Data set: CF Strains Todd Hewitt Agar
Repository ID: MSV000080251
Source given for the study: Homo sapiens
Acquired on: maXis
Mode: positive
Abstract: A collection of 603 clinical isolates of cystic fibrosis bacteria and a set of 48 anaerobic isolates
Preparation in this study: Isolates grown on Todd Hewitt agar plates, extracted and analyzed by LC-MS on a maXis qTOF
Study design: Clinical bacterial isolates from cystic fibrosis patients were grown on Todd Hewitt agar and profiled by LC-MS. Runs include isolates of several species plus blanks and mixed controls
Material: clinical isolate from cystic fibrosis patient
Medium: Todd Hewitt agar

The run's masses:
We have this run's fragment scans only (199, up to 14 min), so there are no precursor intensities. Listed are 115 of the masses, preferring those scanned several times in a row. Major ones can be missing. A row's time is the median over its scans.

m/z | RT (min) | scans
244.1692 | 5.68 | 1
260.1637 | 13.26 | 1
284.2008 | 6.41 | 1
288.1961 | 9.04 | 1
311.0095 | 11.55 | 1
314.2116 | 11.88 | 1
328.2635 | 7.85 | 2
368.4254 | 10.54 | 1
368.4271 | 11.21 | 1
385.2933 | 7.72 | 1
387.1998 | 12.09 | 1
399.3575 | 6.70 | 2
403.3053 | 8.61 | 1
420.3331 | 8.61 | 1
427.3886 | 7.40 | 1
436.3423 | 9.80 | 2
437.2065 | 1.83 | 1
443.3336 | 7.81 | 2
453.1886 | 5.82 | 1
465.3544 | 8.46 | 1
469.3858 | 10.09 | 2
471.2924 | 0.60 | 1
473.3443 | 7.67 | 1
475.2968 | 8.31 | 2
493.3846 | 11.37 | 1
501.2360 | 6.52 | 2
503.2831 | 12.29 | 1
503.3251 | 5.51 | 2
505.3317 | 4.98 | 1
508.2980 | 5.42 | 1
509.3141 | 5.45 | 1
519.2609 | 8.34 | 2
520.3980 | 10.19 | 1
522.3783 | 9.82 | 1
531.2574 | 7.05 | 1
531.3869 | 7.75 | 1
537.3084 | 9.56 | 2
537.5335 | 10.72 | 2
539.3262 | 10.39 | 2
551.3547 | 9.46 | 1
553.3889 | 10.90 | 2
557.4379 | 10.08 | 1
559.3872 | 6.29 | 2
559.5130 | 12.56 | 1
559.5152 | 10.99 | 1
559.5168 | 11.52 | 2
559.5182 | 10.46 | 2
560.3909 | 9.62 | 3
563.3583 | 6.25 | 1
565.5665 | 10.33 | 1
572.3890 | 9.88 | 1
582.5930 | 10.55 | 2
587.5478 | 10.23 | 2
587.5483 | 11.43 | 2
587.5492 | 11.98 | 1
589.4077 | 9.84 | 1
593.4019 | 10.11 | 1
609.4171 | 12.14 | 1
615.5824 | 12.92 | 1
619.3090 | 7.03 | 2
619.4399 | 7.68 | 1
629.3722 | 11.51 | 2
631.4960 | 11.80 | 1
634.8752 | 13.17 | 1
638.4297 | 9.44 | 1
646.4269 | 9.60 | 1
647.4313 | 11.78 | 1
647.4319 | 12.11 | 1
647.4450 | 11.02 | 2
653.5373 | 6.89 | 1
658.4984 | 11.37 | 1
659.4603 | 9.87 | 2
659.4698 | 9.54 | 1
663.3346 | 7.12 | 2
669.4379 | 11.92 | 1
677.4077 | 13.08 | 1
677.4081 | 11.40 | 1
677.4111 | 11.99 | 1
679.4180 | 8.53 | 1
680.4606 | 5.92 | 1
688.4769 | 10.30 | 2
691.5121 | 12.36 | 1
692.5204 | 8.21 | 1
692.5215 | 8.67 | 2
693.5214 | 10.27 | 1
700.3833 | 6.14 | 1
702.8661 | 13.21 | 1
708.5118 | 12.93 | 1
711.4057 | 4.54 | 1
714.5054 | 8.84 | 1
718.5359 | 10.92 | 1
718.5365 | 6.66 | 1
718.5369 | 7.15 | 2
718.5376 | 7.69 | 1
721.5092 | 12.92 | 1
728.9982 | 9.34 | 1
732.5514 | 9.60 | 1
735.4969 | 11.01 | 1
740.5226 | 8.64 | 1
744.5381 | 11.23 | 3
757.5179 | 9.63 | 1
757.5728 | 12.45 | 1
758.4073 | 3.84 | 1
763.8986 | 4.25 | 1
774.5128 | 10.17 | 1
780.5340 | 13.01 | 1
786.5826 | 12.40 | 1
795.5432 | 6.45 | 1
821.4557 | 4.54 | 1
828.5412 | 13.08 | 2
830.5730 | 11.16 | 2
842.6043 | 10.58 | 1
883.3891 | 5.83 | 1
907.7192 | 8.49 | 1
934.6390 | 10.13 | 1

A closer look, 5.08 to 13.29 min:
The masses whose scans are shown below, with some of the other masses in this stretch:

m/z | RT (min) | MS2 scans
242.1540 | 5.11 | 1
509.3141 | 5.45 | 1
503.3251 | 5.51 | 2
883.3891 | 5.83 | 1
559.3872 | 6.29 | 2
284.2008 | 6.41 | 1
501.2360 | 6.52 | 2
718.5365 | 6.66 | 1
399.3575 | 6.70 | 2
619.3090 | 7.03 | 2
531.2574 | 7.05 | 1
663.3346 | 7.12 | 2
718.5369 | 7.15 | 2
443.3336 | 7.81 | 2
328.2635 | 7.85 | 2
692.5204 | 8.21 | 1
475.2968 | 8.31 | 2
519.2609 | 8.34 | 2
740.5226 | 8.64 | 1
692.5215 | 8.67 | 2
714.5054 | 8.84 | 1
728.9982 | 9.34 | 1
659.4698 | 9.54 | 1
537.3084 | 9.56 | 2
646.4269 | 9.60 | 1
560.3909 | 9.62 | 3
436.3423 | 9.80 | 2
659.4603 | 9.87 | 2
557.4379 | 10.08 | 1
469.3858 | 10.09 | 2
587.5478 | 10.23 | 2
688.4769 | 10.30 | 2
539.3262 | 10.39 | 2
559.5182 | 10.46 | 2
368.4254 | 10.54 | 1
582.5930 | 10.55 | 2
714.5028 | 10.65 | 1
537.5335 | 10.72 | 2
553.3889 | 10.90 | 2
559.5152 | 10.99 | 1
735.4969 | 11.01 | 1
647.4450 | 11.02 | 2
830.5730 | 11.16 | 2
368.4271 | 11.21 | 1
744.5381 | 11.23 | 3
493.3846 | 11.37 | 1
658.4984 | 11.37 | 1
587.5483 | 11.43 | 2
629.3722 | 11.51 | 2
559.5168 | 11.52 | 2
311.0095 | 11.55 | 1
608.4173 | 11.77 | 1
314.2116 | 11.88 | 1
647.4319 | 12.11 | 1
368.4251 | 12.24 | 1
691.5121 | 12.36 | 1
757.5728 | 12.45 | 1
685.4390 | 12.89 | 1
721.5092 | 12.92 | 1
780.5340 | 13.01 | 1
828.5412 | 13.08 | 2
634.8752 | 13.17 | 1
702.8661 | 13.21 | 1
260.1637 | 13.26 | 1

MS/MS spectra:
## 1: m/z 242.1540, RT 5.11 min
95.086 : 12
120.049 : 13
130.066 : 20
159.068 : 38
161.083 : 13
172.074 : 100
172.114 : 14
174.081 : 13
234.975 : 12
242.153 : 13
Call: Composition C16H20NO+; not identified further. (p = 0.99).
Assigned peaks: 95.086 C7H11+; 172.074 C11H10NO+ (C5H10 lost); 242.153 C16H20NO+ (precursor)

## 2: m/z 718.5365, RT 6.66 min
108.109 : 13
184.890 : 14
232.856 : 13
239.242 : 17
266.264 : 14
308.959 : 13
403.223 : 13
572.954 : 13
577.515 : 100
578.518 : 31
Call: Lipid: PE 34:1 (C39H76NO8P, [M+H]+).
Assigned peaks: 403.223 C20H36O6P+; 577.515 C37H69O4+

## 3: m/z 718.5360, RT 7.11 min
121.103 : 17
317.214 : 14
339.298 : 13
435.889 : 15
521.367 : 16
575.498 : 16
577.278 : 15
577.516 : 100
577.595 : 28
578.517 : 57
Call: [M+H]+ of PE 34:1, C39H76NO8P (rule-based lipid annotation). Only the total of carbons and double bonds is known.
Assigned peaks: 577.516 C37H69O4+

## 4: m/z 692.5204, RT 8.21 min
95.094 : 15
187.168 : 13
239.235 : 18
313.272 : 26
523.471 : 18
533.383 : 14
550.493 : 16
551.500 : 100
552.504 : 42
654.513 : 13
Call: Fragments are those of a phosphatidylethanolamine. Mass fits PE 32:0, C37H74NO8P, as [M+H]+.
Assigned peaks: 187.168 C11H23O2+; 239.235 C16H31O+; 313.272 C19H37O3+; 523.471 C33H63O4+; 550.493 C31H69NO4P+; 551.500 C35H67O4+

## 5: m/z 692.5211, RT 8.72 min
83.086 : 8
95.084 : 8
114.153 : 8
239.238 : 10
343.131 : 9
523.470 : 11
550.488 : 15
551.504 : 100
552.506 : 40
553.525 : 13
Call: phosphatidylethanolamine; PE 32:0; C37H74NO8P; [M+H]+. Only the total of carbons and double bonds is known.
Assigned peaks: 83.086 C6H11+; 95.084 C7H11+; 239.238 C16H31O+; 523.470 C33H63O4+; 551.504 C35H67O4+

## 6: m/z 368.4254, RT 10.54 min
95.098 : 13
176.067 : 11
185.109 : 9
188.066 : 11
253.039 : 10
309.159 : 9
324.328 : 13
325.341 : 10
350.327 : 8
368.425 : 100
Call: Tentative composition C25H54N+. A better scan would help confirm this.

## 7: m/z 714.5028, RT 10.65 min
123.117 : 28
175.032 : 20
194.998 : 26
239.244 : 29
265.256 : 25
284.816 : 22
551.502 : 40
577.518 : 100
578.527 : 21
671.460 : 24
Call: Tentatively the lipid PE 32:0 (C37H74NO8P, [M+Na]+). This ion alone may not settle the call. (p = 0.62).
Assigned peaks: 123.117 C9H15+; 578.527 C33H73NO4P+; 671.460 C35H69NaO8P+ (C2H5N lost)

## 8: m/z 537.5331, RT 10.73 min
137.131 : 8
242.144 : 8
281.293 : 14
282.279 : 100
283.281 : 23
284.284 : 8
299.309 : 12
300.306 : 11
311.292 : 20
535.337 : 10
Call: Tentative composition C34H69N2O2+. (p = 0.58).
Assigned peaks: 137.131 C10H17+; 281.293 C18H37N2+; 282.279 C18H36NO+; 311.292 C20H39O2+
Candidates for C34H68N2O2 [M+H]+, with the chance of each: N-[2-(hexadecanoylamino)ethyl]hexadecanamide, CCCCCCCCCCCCCCCC(=O)NCCNC(=O)CCCCCCCCCCCCCCC, p=0.29; not listed, p=0.71

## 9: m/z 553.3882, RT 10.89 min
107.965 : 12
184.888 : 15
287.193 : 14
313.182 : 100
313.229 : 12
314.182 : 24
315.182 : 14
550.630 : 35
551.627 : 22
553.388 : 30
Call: Tentative composition C33H54NaO5+. A better scan would help confirm this.

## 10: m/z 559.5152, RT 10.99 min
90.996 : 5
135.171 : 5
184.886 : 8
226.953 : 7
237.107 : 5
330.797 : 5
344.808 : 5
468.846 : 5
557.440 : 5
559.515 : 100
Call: Tentative composition C34H68N2NaO2+. This ion alone may not settle the call.

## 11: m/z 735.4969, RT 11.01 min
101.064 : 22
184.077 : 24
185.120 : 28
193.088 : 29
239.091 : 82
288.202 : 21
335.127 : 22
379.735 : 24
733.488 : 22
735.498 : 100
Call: No formula scored well. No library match.

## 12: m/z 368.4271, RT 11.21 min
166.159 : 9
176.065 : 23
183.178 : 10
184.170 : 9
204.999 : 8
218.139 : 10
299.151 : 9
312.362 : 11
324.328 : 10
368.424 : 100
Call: Tentative composition C25H54N+. A better scan would help confirm this.

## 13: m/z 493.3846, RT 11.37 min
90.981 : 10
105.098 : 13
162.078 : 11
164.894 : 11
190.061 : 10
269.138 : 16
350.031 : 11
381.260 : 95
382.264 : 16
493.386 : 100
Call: Tentative composition C28H54NaO5+. A better scan would help confirm this.

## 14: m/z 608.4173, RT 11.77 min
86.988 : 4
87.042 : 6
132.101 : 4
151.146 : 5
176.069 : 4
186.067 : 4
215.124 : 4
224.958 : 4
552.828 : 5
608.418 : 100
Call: Tentative composition C38H55N3NaO2+. This ion alone may not settle the call.

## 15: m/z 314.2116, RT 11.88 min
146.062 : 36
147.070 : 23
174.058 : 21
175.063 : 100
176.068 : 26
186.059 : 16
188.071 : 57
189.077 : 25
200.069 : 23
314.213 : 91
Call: C20H28NO2+; most likely C20H27NO2 as [M+H]+. No structure assigned.

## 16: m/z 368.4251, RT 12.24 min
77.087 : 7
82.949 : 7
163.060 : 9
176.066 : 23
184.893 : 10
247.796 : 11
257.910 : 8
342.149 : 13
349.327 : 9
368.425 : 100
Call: Tentative composition C25H54N+. A better scan would help confirm this.

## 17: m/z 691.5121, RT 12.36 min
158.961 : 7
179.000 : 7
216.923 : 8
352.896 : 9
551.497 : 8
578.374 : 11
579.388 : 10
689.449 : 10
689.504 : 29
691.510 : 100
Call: Tentative composition C39H72NaO8+. This ion alone may not settle the call.

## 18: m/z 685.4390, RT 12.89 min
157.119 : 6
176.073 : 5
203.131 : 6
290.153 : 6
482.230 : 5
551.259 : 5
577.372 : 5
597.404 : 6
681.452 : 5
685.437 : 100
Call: Tentative composition C42H63NaO4P+. This ion alone may not settle the call.

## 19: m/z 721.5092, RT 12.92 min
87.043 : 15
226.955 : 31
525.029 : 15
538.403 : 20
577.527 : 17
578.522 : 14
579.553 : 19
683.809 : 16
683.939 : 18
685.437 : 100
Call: By mass alone: 87.043 C4H7O2+. No formula scored well. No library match.

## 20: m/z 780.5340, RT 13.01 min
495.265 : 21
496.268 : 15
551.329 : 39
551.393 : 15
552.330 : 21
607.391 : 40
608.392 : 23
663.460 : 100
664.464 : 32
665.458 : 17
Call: No formula scored well. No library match.

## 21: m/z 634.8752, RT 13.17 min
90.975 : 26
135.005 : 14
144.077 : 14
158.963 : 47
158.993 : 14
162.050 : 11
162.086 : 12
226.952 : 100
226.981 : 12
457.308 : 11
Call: Reads as salt cluster ion. A better scan would help confirm this. (p = 0.78)

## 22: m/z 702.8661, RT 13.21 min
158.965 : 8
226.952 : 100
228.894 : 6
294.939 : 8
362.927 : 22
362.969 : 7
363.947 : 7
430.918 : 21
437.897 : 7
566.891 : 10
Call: Reads as salt cluster ion. A better scan would help confirm this. (p = 0.89)

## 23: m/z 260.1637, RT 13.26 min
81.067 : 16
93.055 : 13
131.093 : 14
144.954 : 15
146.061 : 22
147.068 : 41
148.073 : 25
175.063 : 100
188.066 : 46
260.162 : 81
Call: [M+H]+ of C16H21NO2; probably 2-heptyl-3-hydroxy-4(1H)-Quinolone, CCCCCCCc1nc2ccccc2c(O)c1O or a near isomer.

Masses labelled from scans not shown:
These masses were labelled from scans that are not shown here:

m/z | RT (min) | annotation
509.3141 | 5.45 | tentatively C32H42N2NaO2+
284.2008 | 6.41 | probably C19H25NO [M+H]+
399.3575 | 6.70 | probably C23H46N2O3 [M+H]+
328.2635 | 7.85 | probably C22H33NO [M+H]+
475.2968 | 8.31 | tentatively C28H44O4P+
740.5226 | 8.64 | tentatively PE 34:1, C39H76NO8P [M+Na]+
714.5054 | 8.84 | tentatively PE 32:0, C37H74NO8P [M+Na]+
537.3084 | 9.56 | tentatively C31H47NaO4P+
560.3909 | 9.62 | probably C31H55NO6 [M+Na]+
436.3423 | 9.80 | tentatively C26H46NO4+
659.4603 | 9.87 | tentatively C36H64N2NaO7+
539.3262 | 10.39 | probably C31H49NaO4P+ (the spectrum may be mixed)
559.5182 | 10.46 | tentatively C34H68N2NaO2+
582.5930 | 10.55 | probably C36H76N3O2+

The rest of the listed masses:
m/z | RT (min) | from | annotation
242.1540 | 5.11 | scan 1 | C16H20NO+
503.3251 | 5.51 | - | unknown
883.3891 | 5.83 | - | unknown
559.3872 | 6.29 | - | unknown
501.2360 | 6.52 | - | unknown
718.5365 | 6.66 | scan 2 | PE 34:1, C39H76NO8P [M+H]+
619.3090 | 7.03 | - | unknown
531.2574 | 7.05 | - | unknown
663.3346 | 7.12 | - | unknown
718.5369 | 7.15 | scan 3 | PE 34:1, C39H76NO8P [M+H]+
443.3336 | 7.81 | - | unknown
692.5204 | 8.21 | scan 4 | PE 32:0, C37H74NO8P [M+H]+
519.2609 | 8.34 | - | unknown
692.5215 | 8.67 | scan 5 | PE 32:0, C37H74NO8P [M+H]+
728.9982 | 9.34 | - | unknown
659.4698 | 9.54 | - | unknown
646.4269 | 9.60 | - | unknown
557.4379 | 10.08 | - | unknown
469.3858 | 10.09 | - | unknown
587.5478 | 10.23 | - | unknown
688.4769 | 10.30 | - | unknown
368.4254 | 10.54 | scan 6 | tentatively C25H54N+
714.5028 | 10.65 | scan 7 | tentatively PE 32:0, C37H74NO8P [M+Na]+
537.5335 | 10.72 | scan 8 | tentatively C34H69N2O2+
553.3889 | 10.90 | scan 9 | tentatively C33H54NaO5+
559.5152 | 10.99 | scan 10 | tentatively C34H68N2NaO2+
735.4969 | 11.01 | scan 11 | unknown
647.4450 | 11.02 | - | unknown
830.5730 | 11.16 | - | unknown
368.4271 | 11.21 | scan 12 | tentatively C25H54N+
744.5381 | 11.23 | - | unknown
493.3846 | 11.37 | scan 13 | tentatively C28H54NaO5+
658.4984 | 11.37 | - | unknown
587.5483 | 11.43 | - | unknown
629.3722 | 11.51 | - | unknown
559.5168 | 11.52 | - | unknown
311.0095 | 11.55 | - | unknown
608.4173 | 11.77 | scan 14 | tentatively C38H55N3NaO2+
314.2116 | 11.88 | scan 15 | probably C20H27NO2 [M+H]+
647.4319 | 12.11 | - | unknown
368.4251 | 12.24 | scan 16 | tentatively C25H54N+
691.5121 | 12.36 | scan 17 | tentatively C39H72NaO8+
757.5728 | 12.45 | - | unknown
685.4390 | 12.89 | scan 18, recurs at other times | tentatively C42H63NaO4P+ (perhaps background, or a peak's tail)
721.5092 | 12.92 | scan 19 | unknown
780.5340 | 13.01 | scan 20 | unknown
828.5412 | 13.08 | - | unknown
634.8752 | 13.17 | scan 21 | probably a salt cluster ion
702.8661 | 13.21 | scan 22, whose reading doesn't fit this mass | unknown
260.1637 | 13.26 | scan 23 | likely 2-heptyl-3-hydroxy-4(1H)-Quinolone or an isomer, C16H21NO2 [M+H]+